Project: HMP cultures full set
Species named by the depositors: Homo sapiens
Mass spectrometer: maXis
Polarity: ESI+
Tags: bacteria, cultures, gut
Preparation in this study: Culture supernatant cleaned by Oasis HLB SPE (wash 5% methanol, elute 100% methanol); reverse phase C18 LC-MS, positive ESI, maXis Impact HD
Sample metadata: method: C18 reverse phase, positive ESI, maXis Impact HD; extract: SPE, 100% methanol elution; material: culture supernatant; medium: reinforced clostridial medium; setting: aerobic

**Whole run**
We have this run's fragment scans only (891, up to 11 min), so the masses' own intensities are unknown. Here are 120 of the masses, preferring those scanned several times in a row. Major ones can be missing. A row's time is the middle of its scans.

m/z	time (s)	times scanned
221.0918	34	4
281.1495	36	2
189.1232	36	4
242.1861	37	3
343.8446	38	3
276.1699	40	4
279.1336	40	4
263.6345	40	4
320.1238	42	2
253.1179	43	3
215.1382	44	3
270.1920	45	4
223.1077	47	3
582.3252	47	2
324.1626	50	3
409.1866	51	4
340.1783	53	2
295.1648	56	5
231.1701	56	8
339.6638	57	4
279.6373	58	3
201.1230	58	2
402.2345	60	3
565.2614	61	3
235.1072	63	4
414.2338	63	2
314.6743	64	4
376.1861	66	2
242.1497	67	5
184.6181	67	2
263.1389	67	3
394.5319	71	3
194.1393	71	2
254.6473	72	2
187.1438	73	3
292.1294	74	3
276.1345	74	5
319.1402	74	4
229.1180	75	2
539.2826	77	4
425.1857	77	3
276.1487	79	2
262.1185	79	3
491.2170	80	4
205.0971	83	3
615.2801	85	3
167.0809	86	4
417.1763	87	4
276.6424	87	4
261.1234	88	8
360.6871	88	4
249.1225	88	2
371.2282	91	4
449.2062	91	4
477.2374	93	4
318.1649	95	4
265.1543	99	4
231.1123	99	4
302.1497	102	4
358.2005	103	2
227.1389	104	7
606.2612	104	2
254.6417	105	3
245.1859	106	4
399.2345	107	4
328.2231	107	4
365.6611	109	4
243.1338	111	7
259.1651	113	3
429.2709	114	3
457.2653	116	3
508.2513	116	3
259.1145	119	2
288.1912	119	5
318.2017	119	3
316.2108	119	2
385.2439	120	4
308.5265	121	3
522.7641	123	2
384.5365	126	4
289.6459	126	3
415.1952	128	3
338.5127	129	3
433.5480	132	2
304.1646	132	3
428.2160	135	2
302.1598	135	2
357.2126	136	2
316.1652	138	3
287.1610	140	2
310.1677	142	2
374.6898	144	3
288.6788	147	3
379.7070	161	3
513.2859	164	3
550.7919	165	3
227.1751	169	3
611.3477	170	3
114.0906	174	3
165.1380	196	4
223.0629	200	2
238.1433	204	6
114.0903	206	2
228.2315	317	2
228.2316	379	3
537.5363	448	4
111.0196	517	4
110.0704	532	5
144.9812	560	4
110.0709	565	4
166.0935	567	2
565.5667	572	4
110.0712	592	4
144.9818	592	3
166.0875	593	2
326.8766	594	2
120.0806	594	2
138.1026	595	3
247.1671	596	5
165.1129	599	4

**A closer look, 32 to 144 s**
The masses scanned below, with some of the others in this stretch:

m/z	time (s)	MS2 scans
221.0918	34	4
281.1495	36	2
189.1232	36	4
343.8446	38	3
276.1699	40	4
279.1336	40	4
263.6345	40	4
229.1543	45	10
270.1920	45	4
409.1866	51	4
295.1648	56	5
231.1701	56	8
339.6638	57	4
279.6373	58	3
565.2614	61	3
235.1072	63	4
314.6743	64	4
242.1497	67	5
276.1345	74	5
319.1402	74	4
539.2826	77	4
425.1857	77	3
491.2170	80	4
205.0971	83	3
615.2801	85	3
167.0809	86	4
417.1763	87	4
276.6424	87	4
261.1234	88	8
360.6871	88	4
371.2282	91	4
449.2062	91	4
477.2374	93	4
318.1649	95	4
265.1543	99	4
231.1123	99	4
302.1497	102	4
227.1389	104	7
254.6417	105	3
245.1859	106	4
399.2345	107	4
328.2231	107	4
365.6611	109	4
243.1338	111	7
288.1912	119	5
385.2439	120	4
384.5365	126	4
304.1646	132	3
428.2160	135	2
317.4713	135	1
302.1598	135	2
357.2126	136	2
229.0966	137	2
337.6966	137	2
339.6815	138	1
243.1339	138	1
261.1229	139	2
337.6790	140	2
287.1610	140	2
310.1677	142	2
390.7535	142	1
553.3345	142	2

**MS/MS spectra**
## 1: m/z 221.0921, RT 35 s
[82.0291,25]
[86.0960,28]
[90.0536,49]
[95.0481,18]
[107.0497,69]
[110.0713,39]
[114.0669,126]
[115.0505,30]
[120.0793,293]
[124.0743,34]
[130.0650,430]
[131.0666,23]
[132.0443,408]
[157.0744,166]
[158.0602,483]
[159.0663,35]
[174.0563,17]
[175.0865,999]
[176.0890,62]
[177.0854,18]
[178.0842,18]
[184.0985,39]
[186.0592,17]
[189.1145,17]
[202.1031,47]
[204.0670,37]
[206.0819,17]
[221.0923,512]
Tentatively Oxindolylalanine, NC(CC1C(=O)Nc2ccccc21)C(=O)O (C11H12N2O3, [M+H]+). (p = 0.52).
Structure candidates for C11H12N2O3 [M+H]+, most likely first: Oxindolylalanine, NC(CC1C(=O)Nc2ccccc21)C(=O)O, p=52%; 2-(3-amino-2-oxo-3,4-dihydro-1H-quinolin-4-yl)acetic acid, NC1C(=O)Nc2ccccc2C1CC(=O)O, p=4%; other, p=44%
Peak formulas, by exact mass: 90.0536: C3H8NO2+; 107.0497: C7H7O+; 130.0650: C9H8N+ (C2H5NO3 lost); 132.0443: C8H6NO+ (C3H7NO2 lost); 157.0744: C10H9N2+ (CH2O2 + H2O lost); 158.0602: C10H8NO+ (CH5NO2 lost); 175.0865: C10H11N2O+ (CH2O2 lost); 221.0923: C11H13N2O3+ (precursor)

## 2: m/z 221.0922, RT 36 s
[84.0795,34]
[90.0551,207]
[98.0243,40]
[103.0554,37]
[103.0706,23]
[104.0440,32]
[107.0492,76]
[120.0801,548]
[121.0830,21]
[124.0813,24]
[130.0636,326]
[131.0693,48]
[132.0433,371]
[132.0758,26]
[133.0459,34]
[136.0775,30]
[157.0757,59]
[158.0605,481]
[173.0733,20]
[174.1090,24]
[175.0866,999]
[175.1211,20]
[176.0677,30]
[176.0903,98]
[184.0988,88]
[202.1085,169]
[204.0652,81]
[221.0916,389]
Tentatively Oxindolylalanine, NC(CC1C(=O)Nc2ccccc21)C(=O)O (C11H12N2O3, [M+H]+). (p = 0.51).
Structure candidates for C11H12N2O3 [M+H]+, most likely first: Oxindolylalanine, NC(CC1C(=O)Nc2ccccc21)C(=O)O, p=51%; 2-(3-amino-2-oxo-3,4-dihydro-1H-quinolin-4-yl)acetic acid, NC1C(=O)Nc2ccccc2C1CC(=O)O, p=4%; other, p=45%
Peak formulas, by exact mass: 90.0551: C3H8NO2+; 98.0243: C4H4NO2+; 107.0492: C7H7O+; 130.0636: C9H8N+ (C2H5NO3 lost); 132.0433: C8H6NO+ (C3H7NO2 lost); 157.0757: C10H9N2+ (CH2O2 + H2O lost); 175.0866: C10H11N2O+ (CH2O2 lost); 204.0652: C11H10NO3+ (NH3 lost); 221.0916: C11H13N2O3+ (precursor)

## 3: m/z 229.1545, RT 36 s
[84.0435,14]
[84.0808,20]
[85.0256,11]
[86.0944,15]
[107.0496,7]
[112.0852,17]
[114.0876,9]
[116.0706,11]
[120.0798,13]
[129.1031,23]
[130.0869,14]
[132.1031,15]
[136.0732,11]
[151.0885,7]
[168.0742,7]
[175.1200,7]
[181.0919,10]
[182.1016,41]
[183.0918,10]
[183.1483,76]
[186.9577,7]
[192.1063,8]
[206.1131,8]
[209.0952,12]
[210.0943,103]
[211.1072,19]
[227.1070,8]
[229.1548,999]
The ion is C11H21N2O3+. This scan alone may not settle the call.

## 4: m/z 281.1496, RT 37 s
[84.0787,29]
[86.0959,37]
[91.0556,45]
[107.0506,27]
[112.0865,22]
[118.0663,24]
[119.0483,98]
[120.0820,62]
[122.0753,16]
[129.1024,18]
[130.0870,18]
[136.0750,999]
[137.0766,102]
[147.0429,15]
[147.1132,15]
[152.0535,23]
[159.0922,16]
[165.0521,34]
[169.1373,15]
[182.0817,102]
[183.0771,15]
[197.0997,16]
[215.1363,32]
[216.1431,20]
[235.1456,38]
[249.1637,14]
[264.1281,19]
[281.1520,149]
Ion C14H21N2O4+, likely [M+H]+ of C14H20N2O4; structure open. This scan alone may not settle the call. (p = 0.90).
Structure candidates for C14H20N2O4 [M+H]+, most likely first: Tyrosyl-Valine, CC(C)C(NC(=O)C(N)Cc1ccc(O)cc1)C(=O)O, p=17%; CCCC(N)C(=O)NC(Cc1ccc(O)cc1)C(=O)O, p=3%; other, p=80%
Peak formulas, by exact mass: 119.0483: C8H7O+; 136.0750: C8H10NO+; 182.0817: C12H10N2+•

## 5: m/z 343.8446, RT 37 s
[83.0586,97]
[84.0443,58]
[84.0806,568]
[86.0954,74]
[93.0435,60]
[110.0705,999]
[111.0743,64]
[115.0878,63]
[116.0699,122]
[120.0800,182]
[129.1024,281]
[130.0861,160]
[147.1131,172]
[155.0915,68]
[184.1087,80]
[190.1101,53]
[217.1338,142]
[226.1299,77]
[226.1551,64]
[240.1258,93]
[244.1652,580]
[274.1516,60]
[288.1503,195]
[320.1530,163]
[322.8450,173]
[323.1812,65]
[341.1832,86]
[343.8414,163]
By mass alone: 130.0861 C6H12NO2+, 116.0699 C5H10NO2+, 86.0954 C5H12N+, 84.0806 C5H10N+, 84.0443 C4H6NO+. No confident formula. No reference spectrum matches.

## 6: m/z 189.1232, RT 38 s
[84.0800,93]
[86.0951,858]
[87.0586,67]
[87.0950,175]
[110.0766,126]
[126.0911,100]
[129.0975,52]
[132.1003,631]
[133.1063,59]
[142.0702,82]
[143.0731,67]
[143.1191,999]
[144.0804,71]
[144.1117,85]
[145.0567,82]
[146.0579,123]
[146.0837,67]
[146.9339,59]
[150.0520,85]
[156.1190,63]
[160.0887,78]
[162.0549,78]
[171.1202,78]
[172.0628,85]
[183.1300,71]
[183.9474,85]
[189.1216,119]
Ion C8H17N2O3+, likely [M+H]+ of C8H16N2O3; structure open. (p = 1.00). Class: Carboxylic acids and derivatives.
Structure candidates for C8H16N2O3 [M+H]+, most likely first: Gly-Leu, CC(C)CC(NC(=O)CN)C(=O)O, p=44%; Gly-Ile, CCC(C)C(NC(=O)CN)C(=O)O, p=5%; other, p=51%
Peak formulas, by exact mass: 84.0800: C5H10N+; 86.0951: C5H12N+; 126.0911: C7H12NO+ (CH5NO2 lost); 132.1003: C6H14NO2+ (C2H3NO lost); 189.1216: C8H17N2O3+ (precursor)

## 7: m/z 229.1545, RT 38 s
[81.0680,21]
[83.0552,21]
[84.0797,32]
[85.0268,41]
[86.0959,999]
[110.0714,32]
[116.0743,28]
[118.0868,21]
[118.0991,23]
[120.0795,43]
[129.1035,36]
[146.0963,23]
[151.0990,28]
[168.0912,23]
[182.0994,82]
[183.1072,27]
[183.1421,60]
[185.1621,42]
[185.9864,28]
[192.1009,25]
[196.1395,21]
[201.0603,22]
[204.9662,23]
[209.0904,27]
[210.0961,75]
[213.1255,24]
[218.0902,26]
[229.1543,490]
Ion C11H21N2O3+, likely [M+H]+ of C11H20N2O3; structure open. (p = 0.84).
Peak formulas, by exact mass: 85.0268: C4H5O2+; 86.0959: C5H12N+; 229.1543: C11H21N2O3+ (precursor)

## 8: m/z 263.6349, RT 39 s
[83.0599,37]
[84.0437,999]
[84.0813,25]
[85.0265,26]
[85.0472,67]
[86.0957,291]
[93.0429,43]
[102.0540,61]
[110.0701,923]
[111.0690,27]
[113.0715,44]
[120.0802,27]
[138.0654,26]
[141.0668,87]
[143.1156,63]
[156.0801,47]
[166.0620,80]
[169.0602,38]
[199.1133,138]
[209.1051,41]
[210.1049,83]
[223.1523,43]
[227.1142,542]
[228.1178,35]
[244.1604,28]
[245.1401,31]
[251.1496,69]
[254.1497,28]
No confident formula. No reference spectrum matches.

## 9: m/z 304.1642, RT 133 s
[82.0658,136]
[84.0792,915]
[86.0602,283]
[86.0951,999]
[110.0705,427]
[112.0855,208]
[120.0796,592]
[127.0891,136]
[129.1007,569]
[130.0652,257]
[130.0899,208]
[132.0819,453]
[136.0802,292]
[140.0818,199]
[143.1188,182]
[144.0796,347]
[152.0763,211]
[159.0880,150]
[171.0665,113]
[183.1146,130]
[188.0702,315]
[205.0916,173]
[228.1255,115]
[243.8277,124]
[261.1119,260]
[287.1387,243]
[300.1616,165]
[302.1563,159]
[M+H]+ of C16H21N3O3; probably Val-trp, CC(C)C(N)C(=O)NC(Cc1c[nH]c2ccccc12)C(=O)O or a near isomer. (p = 0.73). Class: Carboxylic acids and derivatives. This scan alone may not settle the call.
Structure candidates for C16H21N3O3 [M+H]+, most likely first: Val-trp, CC(C)C(N)C(=O)NC(Cc1c[nH]c2ccccc12)C(=O)O, p=42%; tryptophylvaline, CC(C)C(NC(=O)C(N)Cc1c[nH]c2ccccc12)C(=O)O, p=13%; 2-(2-aminopentanoylamino)-3-(1H-indol-3-yl)propanoic acid, CCCC(N)C(=O)NC(Cc1c[nH]c2ccccc12)C(=O)O, p=6%; other, p=39%
Peak formulas, by exact mass: 82.0658: C5H8N+; 84.0792: C5H10N+; 86.0602: C4H8NO+; 86.0951: C5H12N+; 110.0705: C5H8N3+; 112.0855: C5H10N3+; 130.0652: C9H8N+; 140.0818: C6H10N3O+; 144.0796: C10H10N+; 171.0665: C11H9NO+•; 183.1146: C14H15+; 188.0702: C11H10NO2+; 228.1255: C14H16N2O+•; 287.1387: C16H19N2O3+ (NH3 lost)

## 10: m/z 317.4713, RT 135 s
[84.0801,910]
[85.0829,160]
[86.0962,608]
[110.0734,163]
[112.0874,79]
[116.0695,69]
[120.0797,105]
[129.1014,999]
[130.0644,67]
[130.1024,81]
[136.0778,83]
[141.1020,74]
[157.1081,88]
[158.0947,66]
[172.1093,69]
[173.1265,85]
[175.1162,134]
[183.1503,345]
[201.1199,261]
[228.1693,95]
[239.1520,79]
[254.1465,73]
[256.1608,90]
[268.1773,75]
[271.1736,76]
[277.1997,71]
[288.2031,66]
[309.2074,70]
By mass alone: 116.0695 C5H10NO2+, 86.0962 C5H12N+, 84.0801 C5H10N+. No confident formula. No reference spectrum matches.

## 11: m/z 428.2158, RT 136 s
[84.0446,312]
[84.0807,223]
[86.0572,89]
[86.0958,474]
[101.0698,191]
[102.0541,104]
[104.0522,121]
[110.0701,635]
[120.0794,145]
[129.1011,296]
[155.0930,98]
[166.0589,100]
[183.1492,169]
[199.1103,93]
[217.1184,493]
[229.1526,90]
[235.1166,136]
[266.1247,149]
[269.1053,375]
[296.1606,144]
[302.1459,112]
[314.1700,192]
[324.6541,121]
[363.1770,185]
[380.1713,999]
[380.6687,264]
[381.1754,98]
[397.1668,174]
By mass alone: 102.0541 C4H8NO2+, 101.0698 C4H9N2O+, 86.0958 C5H12N+, 84.0807 C5H10N+, 84.0446 C4H6NO+. No confident formula. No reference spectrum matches.

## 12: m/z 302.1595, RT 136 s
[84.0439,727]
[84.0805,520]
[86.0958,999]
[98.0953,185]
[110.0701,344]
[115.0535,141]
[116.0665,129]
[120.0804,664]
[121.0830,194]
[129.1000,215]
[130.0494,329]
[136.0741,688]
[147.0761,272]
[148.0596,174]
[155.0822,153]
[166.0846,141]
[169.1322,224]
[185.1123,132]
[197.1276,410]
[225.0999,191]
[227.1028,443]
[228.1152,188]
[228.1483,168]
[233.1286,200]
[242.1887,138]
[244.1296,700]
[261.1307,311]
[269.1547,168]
By mass alone: 130.0494 C5H8NO3+, 98.0953 C6H12N+, 86.0958 C5H12N+, 84.0805 C5H10N+, 84.0439 C4H6NO+. No confident formula. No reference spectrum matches.

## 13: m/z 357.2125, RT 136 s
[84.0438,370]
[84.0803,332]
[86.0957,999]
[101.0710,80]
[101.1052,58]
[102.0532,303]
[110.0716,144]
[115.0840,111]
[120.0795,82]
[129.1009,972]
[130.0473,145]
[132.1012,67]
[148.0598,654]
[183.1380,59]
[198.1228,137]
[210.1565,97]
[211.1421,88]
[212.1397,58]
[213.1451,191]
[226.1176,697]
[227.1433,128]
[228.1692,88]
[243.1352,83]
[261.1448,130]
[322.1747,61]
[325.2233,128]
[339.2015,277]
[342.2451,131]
Ion C16H29N4O5+, likely [M+H]+ of C16H28N4O5; structure open. (p = 0.86).
Peak formulas, by exact mass: 84.0438: C4H6NO+; 84.0803: C5H10N+; 86.0957: C5H12N+; 101.0710: C4H9N2O+; 110.0716: C5H8N3+; 132.1012: C6H14NO2+; 148.0598: C5H10NO4+; 183.1380: C11H19O2+; 198.1228: C9H16N3O2+; 211.1421: C11H19N2O2+; 226.1176: C10H16N3O3+; 228.1692: C11H22N3O2+; 322.1747: C16H24N3O4+ (H2O + NH3 lost); 339.2015: C16H27N4O4+ (H2O lost)

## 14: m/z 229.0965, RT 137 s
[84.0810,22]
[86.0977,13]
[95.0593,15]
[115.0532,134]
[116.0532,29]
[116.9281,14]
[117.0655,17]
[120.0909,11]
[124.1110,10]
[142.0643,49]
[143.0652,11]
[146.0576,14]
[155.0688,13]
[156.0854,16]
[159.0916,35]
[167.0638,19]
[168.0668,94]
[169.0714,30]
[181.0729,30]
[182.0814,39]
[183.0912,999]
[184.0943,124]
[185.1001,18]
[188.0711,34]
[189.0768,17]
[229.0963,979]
Likely CC1=NC(C(=O)O)Cc2c1[nH]c1ccccc21 (C13H12N2O2, [M+H]+). (p = 0.71).
Structure candidates for C13H12N2O2 [M+H]+, most likely first: CC1=NC(C(=O)O)Cc2c1[nH]c1ccccc21, p=71%; other, p=29%
Peak formulas, by exact mass: 115.0532: C9H7+; 142.0643: C10H8N+ (C3H5NO2 lost); 183.0912: C12H11N2+ (CH2O2 lost); 229.0963: C13H13N2O2+ (precursor)

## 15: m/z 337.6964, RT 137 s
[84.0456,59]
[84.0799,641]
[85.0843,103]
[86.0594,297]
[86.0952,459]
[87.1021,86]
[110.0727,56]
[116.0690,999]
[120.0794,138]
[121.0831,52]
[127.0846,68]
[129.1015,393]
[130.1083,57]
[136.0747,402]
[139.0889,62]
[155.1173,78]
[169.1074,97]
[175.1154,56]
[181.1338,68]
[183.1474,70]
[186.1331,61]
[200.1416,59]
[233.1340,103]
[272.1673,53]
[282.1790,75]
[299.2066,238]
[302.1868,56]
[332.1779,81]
By mass alone: 116.0690 C5H10NO2+, 86.0952 C5H12N+, 86.0594 C4H8NO+, 84.0799 C5H10N+. No confident formula. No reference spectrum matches.

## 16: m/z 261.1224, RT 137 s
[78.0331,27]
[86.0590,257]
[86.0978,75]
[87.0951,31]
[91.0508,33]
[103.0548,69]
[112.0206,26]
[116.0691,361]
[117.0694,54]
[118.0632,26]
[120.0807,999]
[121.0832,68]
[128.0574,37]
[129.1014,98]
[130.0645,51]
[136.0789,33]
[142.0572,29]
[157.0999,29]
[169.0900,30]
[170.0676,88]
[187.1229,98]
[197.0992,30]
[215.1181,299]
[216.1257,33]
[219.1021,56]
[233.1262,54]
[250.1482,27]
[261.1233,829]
Tentatively cyclo(Phe-4-Hyp), O=C1C(Cc2ccccc2)N=C(O)C2CC(O)CN12 (C14H16N2O3, [M+H]+). (p = 0.55). Class: Carboxylic acids and derivatives.
Structure candidates for C14H16N2O3 [M+H]+, most likely first: cyclo(Phe-4-Hyp), O=C1C(Cc2ccccc2)N=C(O)C2CC(O)CN12, p=55%; cyclo(-L-Phe-D-6-Hyp), O=C1C(Cc2ccccc2)N=C(O)C2(O)CCCN12, p=10%; O=C1NC(Cc2ccccc2)C(=O)N2CCC(O)C12, p=6%; 3S-hydroxylcyclo(S-Pro-S-Phe), O=C1NC(Cc2ccccc2)C(=O)N2C(O)CCC12, p=4%; other, p=25%
Peak formulas, by exact mass: 86.0590: C4H8NO+; 103.0548: C8H7+; 116.0691: C5H10NO2+; 117.0694: C9H9+; 130.0645: C9H8N+; 187.1229: C12H15N2+ (C2H2O3 lost); 215.1181: C13H15N2O+ (CH2O2 lost); 233.1262: C13H17N2O2+ (CO lost); 261.1233: C14H17N2O3+ (precursor)

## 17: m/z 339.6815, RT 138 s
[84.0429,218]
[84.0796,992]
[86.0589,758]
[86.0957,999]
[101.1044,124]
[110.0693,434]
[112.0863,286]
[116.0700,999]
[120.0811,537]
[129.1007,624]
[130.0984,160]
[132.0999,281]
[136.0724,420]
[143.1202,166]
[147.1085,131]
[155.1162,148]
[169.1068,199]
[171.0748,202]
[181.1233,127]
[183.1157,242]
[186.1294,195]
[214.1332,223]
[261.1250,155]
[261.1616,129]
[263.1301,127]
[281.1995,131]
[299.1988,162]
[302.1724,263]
By mass alone: 116.0700 C5H10NO2+, 86.0957 C5H12N+, 86.0589 C4H8NO+, 84.0796 C5H10N+. No confident formula. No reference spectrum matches.

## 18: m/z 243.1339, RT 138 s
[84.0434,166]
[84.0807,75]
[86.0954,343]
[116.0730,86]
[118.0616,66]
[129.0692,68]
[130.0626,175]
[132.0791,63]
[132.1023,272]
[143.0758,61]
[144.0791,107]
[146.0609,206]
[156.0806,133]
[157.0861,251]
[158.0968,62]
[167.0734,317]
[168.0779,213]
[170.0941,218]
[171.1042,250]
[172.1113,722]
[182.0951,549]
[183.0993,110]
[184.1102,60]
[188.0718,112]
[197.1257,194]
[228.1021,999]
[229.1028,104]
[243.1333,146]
The ion is C11H19N2O4+. This scan alone may not settle the call.

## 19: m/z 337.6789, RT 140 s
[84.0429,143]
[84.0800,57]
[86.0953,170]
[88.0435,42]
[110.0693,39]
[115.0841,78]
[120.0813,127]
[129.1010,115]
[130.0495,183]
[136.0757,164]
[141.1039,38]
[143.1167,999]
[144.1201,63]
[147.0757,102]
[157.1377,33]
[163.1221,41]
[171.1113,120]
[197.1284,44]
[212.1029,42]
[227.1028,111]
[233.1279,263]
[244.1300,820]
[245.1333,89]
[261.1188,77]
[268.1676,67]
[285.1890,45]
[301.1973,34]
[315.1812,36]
By mass alone: 136.0757 C8H10NO+, 130.0495 C5H8NO3+, 86.0953 C5H12N+, 84.0800 C5H10N+. No confident formula. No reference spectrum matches.

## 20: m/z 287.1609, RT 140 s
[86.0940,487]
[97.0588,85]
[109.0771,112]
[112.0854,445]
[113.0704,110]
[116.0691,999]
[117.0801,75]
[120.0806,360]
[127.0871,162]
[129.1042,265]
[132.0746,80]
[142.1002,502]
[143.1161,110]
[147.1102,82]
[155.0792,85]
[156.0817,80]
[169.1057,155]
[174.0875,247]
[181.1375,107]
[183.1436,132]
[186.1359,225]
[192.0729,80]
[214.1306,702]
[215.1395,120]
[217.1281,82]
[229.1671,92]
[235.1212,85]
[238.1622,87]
By mass alone: 127.0871 C6H11N2O+, 113.0704 C5H9N2O+. No confident formula. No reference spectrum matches.

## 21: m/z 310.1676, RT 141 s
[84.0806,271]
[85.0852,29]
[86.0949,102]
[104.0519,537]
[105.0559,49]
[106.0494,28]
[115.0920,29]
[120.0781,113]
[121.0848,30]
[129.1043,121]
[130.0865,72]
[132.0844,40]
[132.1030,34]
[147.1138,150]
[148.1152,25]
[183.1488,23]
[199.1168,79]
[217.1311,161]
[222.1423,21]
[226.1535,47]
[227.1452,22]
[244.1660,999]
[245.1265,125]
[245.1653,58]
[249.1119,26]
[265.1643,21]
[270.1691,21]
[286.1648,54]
By mass alone: 130.0865 C6H12NO2+, 86.0949 C5H12N+, 84.0806 C5H10N+. Ranked ion formulas (unconfirmed): C13H28NO5S+, score 0.19. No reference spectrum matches.

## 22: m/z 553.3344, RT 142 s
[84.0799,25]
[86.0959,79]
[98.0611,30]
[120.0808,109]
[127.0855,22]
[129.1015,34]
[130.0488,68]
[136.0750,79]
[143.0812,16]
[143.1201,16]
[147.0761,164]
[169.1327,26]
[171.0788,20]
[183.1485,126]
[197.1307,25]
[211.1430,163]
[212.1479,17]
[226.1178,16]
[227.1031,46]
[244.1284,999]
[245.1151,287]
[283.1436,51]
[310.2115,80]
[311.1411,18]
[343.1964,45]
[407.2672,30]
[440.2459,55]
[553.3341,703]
Tentatively CC(C)CC(N)C(=O)N1CCCC1C(=O)NC(C(=O)N1CCCC1C(=O)NC(CCC(N)=O)C(=O)O)C(C)C or a related isomer (C26H44N6O7, [M+H]+). (p = 0.58).
Peak formulas, by exact mass: 86.0959: C5H12N+; 130.0488: C5H8NO3+; 136.0750: C8H10NO+; 147.0761: C5H11N2O3+; 183.1485: C10H19N2O+; 211.1430: C11H19N2O2+; 244.1284: C10H18N3O4+; 245.1151: C15H17O3+; 283.1436: C17H19N2O2+; 310.2115: C16H28N3O3+; 343.1964: C15H27N4O5+; 440.2459: C20H34N5O6+; 553.3341: C26H45N6O7+ (precursor)

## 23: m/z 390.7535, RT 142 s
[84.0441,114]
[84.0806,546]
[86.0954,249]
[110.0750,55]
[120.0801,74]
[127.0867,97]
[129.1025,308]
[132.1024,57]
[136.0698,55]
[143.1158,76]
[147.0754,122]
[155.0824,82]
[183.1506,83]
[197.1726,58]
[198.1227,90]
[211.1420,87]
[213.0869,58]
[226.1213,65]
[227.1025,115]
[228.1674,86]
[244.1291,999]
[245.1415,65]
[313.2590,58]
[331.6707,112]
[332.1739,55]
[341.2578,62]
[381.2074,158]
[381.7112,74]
By mass alone: 132.1024 C6H14NO2+, 127.0867 C6H11N2O+, 86.0954 C5H12N+, 84.0806 C5H10N+, 84.0441 C4H6NO+. No confident formula. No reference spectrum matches.

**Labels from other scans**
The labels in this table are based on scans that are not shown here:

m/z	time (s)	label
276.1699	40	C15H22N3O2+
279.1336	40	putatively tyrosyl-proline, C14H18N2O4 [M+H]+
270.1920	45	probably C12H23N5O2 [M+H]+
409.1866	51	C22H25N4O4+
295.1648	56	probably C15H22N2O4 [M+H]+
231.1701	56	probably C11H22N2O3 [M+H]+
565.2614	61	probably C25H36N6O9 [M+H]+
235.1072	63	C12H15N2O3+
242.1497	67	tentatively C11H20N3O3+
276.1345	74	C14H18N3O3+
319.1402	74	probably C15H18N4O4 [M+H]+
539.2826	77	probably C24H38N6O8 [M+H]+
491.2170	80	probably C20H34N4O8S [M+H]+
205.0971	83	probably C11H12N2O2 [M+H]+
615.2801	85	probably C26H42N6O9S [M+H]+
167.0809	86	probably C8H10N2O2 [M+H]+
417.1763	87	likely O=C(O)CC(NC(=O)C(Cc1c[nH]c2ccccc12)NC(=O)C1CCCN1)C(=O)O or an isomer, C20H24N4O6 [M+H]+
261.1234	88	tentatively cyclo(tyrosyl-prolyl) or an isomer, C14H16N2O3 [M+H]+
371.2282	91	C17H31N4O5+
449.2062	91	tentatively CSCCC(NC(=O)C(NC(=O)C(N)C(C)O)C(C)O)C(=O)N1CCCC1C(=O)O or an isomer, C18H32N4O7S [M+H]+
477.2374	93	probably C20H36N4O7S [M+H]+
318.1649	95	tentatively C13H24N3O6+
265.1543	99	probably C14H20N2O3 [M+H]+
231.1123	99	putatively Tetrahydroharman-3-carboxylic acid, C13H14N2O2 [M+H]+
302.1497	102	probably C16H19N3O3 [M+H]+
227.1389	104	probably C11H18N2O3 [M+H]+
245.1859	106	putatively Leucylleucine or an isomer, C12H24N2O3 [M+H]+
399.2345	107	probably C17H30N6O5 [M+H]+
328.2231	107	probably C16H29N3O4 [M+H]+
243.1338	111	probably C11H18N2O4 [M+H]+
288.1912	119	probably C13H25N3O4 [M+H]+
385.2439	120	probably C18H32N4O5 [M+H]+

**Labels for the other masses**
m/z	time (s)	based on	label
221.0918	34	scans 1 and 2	tentatively Oxindolylalanine, C11H12N2O3 [M+H]+
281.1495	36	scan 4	probably C14H20N2O4 [M+H]+
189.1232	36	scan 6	probably C8H16N2O3 [M+H]+
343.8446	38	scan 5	not assigned
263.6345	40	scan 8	not assigned
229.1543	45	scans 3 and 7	probably C11H20N2O3 [M+H]+
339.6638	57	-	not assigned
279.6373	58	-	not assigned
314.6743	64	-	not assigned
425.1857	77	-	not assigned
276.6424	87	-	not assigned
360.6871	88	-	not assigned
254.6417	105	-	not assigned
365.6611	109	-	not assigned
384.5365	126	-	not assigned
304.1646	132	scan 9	likely Val-trp or an isomer, C16H21N3O3 [M+H]+
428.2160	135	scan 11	not assigned
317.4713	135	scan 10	not assigned
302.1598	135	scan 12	not assigned
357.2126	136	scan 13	probably C16H28N4O5 [M+H]+
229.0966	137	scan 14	likely CC1=NC(C(=O)O)Cc2c1[nH]c1ccccc21, C13H12N2O2 [M+H]+
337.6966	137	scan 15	not assigned
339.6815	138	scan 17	not assigned
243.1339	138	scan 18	probably C11H19N2O4+
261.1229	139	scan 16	tentatively cyclo(Phe-4-Hyp), C14H16N2O3 [M+H]+
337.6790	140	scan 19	not assigned
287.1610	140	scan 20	not assigned
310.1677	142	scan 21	not assigned
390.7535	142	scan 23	not assigned
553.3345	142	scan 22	tentatively CC(C)CC(N)C(=O)N1CCCC1C(=O)NC(C(=O)N1CCCC1C(=O)NC(CCC(N)=O)C(=O)O)C(C)C or an isomer, C26H44N6O7 [M+H]+